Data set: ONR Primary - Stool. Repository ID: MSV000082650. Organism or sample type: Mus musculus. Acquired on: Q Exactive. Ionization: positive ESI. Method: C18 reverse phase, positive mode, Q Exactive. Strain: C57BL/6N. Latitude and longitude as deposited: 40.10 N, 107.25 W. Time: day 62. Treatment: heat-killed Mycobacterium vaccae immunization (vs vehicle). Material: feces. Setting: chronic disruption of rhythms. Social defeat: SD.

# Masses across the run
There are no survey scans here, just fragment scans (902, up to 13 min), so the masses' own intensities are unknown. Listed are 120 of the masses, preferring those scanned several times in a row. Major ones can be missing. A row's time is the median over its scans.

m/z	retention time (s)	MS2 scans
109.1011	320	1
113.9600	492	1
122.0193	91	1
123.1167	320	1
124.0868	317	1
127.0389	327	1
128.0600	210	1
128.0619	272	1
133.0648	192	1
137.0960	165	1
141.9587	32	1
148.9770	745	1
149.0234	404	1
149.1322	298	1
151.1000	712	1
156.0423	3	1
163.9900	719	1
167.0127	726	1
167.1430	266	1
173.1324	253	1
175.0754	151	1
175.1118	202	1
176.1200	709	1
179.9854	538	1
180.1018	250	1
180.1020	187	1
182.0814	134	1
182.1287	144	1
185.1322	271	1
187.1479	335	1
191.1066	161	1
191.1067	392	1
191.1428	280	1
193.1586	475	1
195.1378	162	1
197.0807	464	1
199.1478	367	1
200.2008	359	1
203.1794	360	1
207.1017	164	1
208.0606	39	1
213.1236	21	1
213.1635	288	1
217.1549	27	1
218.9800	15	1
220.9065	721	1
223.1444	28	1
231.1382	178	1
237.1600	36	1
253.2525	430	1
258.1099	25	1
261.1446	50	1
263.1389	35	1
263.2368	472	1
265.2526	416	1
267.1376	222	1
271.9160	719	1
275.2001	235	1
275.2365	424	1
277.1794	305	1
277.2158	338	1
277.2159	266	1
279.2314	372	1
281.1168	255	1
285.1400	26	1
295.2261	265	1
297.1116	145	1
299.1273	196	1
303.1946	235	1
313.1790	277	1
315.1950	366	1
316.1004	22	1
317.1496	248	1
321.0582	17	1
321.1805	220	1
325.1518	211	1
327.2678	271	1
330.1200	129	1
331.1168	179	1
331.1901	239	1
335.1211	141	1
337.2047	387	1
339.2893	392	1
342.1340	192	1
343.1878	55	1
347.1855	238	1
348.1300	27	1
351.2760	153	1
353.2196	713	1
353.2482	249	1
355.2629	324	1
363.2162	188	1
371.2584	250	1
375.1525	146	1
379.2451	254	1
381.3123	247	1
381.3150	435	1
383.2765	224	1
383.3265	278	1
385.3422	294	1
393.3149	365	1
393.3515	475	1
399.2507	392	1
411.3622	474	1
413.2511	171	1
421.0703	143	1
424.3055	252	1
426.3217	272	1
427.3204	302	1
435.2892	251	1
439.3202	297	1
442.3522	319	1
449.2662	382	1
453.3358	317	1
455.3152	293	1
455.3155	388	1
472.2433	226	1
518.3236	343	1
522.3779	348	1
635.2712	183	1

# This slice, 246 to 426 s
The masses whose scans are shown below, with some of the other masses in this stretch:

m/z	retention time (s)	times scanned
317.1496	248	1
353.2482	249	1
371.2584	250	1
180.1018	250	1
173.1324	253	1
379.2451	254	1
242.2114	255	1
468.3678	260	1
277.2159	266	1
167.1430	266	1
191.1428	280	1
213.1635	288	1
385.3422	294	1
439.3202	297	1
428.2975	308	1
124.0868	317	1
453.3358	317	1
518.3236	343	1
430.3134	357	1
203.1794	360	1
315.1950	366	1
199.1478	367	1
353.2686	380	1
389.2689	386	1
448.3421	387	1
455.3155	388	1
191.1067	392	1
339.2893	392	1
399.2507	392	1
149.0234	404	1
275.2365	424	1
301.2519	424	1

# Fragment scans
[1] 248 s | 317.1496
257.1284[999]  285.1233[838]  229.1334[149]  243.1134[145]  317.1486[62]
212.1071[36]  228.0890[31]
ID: C17H21N2O4+; most likely C17H20N2O4 as [M+H]+. No structure assigned.
Annotated peaks: 229.1334 = C14H17N2O+ (C3H4O3 lost); 243.1134 = C14H15N2O2+ (C3H6O2 lost); 257.1284 = C15H17N2O2+ (C2H4O2 lost); 285.1233 = C16H17N2O3+ (CH4O lost); 317.1486 = C17H21N2O4+ (precursor)

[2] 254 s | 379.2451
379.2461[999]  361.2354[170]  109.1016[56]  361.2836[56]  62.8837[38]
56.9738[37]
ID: The ion is C20H36NaO5+.
Annotated peaks: 109.1016 = C8H13+; 361.2354 = C20H34NaO4+ (H2O lost); 379.2461 = C20H36NaO5+ (precursor)

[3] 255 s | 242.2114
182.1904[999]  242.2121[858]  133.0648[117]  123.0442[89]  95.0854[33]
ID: C14H28NO2+; most likely C14H27NO2 as [M+H]+. No structure assigned.
Annotated peaks: 182.1904 = C12H24N+ (C2H4O2 lost); 242.2121 = C14H28NO2+ (precursor)

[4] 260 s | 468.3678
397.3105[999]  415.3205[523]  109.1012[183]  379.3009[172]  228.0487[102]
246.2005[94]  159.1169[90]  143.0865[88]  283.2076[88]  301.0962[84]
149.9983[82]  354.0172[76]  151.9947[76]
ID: C27H50NO5+; most likely C27H46O5 as [M+NH4]+. No structure assigned. Likely class: Steroids and steroid derivatives.
Annotated peaks: 109.1012 = C8H13+; 143.0865 = C11H11+; 159.1169 = C12H15+; 379.3009 = C27H39O+; 397.3105 = C27H41O2+; 415.3205 = C27H43O3+ (2 H2O + NH3 lost)

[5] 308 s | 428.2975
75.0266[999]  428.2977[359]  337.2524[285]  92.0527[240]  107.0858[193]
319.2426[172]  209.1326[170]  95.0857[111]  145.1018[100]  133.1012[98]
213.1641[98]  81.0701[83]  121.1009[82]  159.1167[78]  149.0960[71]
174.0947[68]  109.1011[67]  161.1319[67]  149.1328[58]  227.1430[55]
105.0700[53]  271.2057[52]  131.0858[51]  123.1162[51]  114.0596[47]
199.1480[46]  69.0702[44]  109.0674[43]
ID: Best ion formula, uncertain: C27H42NOS+.
Annotated peaks: 69.0702 = C5H9+; 75.0266 = C3H7S+; 81.0701 = C6H9+; 92.0527 = C3H10NS+; 95.0857 = C7H11+; 105.0700 = C8H9+; 107.0858 = C8H11+; 109.1011 = C8H13+; 121.1009 = C9H13+; 123.1162 = C9H15+; 131.0858 = C10H11+; 133.1012 = C10H13+; 145.1018 = C11H13+; 149.0960 = C10H13O+; 149.1328 = C11H17+; 159.1167 = C12H15+; 161.1319 = C12H17+; 174.0947 = C8H16NOS+; 199.1480 = C15H19+; 209.1326 = C16H17+; 213.1641 = C16H21+; 227.1430 = C16H19O+; 271.2057 = C19H27O+; 319.2426 = C24H31+; 337.2524 = C24H33O+ (C3H9NS lost); 428.2977 = C27H42NOS+ (precursor)

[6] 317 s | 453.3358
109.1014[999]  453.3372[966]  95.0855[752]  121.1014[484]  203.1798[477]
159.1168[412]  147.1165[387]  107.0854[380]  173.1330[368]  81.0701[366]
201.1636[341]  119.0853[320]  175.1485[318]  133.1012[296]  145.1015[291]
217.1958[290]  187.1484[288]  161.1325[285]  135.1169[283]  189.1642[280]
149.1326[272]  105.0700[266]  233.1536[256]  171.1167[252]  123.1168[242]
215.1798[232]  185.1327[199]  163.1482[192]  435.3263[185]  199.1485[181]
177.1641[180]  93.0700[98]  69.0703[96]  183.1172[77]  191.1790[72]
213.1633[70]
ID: The ion is C30H45O3+.
Annotated peaks: 69.0703 = C5H9+; 81.0701 = C6H9+; 93.0700 = C7H9+; 95.0855 = C7H11+; 105.0700 = C8H9+; 107.0854 = C8H11+; 109.1014 = C8H13+; 119.0853 = C9H11+; 121.1014 = C9H13+; 123.1168 = C9H15+; 133.1012 = C10H13+; 135.1169 = C10H15+; 145.1015 = C11H13+; 147.1165 = C11H15+; 149.1326 = C11H17+; 159.1168 = C12H15+; 161.1325 = C12H17+; 163.1482 = C12H19+; 171.1167 = C13H15+; 173.1330 = C13H17+; 175.1485 = C13H19+; 177.1641 = C13H21+; 183.1172 = C14H15+; 185.1327 = C14H17+; 187.1484 = C14H19+; 189.1642 = C14H21+; 191.1790 = C14H23+; 199.1485 = C15H19+; 201.1636 = C15H21+; 203.1798 = C15H23+; 213.1633 = C16H21+; 215.1798 = C16H23+; 217.1958 = C16H25+; 233.1536 = C15H21O2+; 435.3263 = C30H43O2+ (H2O lost); 453.3372 = C30H45O3+ (precursor)

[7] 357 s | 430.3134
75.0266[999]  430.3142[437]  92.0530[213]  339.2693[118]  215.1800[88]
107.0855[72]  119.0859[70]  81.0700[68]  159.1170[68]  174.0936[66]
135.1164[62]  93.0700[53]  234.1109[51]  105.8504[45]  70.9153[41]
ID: C27H44NOS+; most likely C27H47NO3S as [M+H-2H2O]+. No structure assigned.
Annotated peaks: 75.0266 = C3H7S+; 81.0700 = C6H9+; 92.0530 = C3H10NS+; 93.0700 = C7H9+; 107.0855 = C8H11+; 119.0859 = C9H11+; 135.1164 = C10H15+; 159.1170 = C12H15+; 215.1800 = C16H23+; 339.2693 = C24H35O+ (C3H9NS lost); 430.3142 = C27H44NOS+ (precursor)
Candidates for C27H47NO3S [M+H-2H2O]+, with the chance of each: CSCCNC(=O)CCC(C)C1CCC2C3C(O)CC4CC(O)CCC4(C)C3CCC12C (0.24); CSCCNC(=O)CCC(C)C1CCC2C3CC(O)C4CC(O)CCC4(C)C3CCC12C (in silico) (0.11); CSCCNC(=O)CCC(C)C1CCC2C3CCC4CC(O)CCC4(C)C3CC(O)C12C (0.04); not listed (0.61)

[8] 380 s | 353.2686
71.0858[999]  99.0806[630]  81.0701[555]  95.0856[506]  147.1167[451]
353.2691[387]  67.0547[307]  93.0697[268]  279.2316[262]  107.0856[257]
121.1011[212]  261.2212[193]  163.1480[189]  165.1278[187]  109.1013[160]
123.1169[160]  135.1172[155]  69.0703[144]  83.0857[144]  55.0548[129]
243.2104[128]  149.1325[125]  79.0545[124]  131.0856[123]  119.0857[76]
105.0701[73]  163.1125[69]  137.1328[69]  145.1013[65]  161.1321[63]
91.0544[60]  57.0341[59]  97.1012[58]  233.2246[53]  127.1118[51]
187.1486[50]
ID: The ion is C21H37O4+.
Annotated peaks: 55.0548 = C4H7+; 57.0341 = C3H5O+; 67.0547 = C5H7+; 69.0703 = C5H9+; 71.0858 = C5H11+; 79.0545 = C6H7+; 81.0701 = C6H9+; 83.0857 = C6H11+; 91.0544 = C7H7+; 93.0697 = C7H9+; 95.0856 = C7H11+; 97.1012 = C7H13+; 99.0806 = C6H11O+; 105.0701 = C8H9+; 107.0856 = C8H11+; 109.1013 = C8H13+; 119.0857 = C9H11+; 121.1011 = C9H13+; 123.1169 = C9H15+; 127.1118 = C8H15O+; 131.0856 = C10H11+; 135.1172 = C10H15+; 137.1328 = C10H17+; 145.1013 = C11H13+; 147.1167 = C11H15+; 149.1325 = C11H17+; 161.1321 = C12H17+; 163.1125 = C11H15O+; 163.1480 = C12H19+; 165.1278 = C11H17O+; 187.1486 = C14H19+; 243.2104 = C18H27+; 261.2212 = C18H29O+ (C3H8O3 lost); 279.2316 = C18H31O2+ (C3H6O2 lost); 353.2691 = C21H37O4+ (precursor)

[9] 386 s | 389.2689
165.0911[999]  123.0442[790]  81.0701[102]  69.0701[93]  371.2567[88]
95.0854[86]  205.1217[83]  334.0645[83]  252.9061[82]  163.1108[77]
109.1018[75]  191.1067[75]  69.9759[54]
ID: Best ion formula, uncertain: C24H37O4+. This scan alone may not settle the call.
Annotated peaks: 69.0701 = C5H9+; 81.0701 = C6H9+; 95.0854 = C7H11+; 109.1018 = C8H13+; 123.0442 = C7H7O2+; 165.0911 = C10H13O2+; 191.1067 = C12H15O2+; 205.1217 = C13H17O2+; 371.2567 = C24H35O3+ (H2O lost)

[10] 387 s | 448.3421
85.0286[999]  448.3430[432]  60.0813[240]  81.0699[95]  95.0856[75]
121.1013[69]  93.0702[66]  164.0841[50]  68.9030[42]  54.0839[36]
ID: The ion is C27H46NO4+.
Annotated peaks: 60.0813 = C3H10N+; 81.0699 = C6H9+; 85.0286 = C4H5O2+; 93.0702 = C7H9+; 95.0856 = C7H11+; 121.1013 = C9H13+; 448.3430 = C27H46NO4+ (precursor)

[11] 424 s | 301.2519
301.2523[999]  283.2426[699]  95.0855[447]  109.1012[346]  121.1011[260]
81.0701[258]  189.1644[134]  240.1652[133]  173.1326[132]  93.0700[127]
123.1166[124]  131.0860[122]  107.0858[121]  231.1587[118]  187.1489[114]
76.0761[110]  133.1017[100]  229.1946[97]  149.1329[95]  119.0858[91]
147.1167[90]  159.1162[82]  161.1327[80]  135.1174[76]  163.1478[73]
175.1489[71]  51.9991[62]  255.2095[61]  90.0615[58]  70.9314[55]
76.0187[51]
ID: The ion is C21H33O+. Likely class: Steroids and steroid derivatives.
Annotated peaks: 81.0701 = C6H9+; 93.0700 = C7H9+; 95.0855 = C7H11+; 107.0858 = C8H11+; 109.1012 = C8H13+; 119.0858 = C9H11+; 121.1011 = C9H13+; 123.1166 = C9H15+; 131.0860 = C10H11+; 133.1017 = C10H13+; 135.1174 = C10H15+; 147.1167 = C11H15+; 149.1329 = C11H17+; 159.1162 = C12H15+; 161.1327 = C12H17+; 163.1478 = C12H19+; 173.1326 = C13H17+; 175.1489 = C13H19+; 187.1489 = C14H19+; 189.1644 = C14H21+; 229.1946 = C17H25+ (C4H8O lost); 283.2426 = C21H31+ (H2O lost); 301.2523 = C21H33O+ (precursor)

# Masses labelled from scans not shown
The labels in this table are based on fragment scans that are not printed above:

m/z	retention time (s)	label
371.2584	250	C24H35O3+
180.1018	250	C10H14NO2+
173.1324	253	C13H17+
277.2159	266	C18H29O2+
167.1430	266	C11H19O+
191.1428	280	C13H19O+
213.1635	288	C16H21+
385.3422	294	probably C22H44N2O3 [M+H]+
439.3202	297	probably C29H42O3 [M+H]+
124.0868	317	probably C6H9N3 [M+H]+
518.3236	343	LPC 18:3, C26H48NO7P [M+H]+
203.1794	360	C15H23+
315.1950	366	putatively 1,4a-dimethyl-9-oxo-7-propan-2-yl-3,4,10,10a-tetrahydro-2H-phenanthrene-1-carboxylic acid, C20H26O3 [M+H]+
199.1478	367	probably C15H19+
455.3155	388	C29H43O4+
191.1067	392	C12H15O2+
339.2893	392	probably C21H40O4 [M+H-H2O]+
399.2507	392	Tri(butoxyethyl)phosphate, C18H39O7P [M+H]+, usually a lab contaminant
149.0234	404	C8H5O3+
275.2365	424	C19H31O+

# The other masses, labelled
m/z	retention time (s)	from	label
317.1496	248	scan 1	probably C17H20N2O4 [M+H]+
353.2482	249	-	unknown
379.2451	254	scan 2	C20H36NaO5+
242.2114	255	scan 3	probably C14H27NO2 [M+H]+
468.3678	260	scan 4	probably C27H46O5 [M+NH4]+
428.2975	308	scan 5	tentatively C27H42NOS+
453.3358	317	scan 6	C30H45O3+
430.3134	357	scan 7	probably C27H47NO3S [M+H-2H2O]+
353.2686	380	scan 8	C21H37O4+
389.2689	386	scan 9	tentatively C24H37O4+
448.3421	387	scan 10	C27H46NO4+
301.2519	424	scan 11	C21H33O+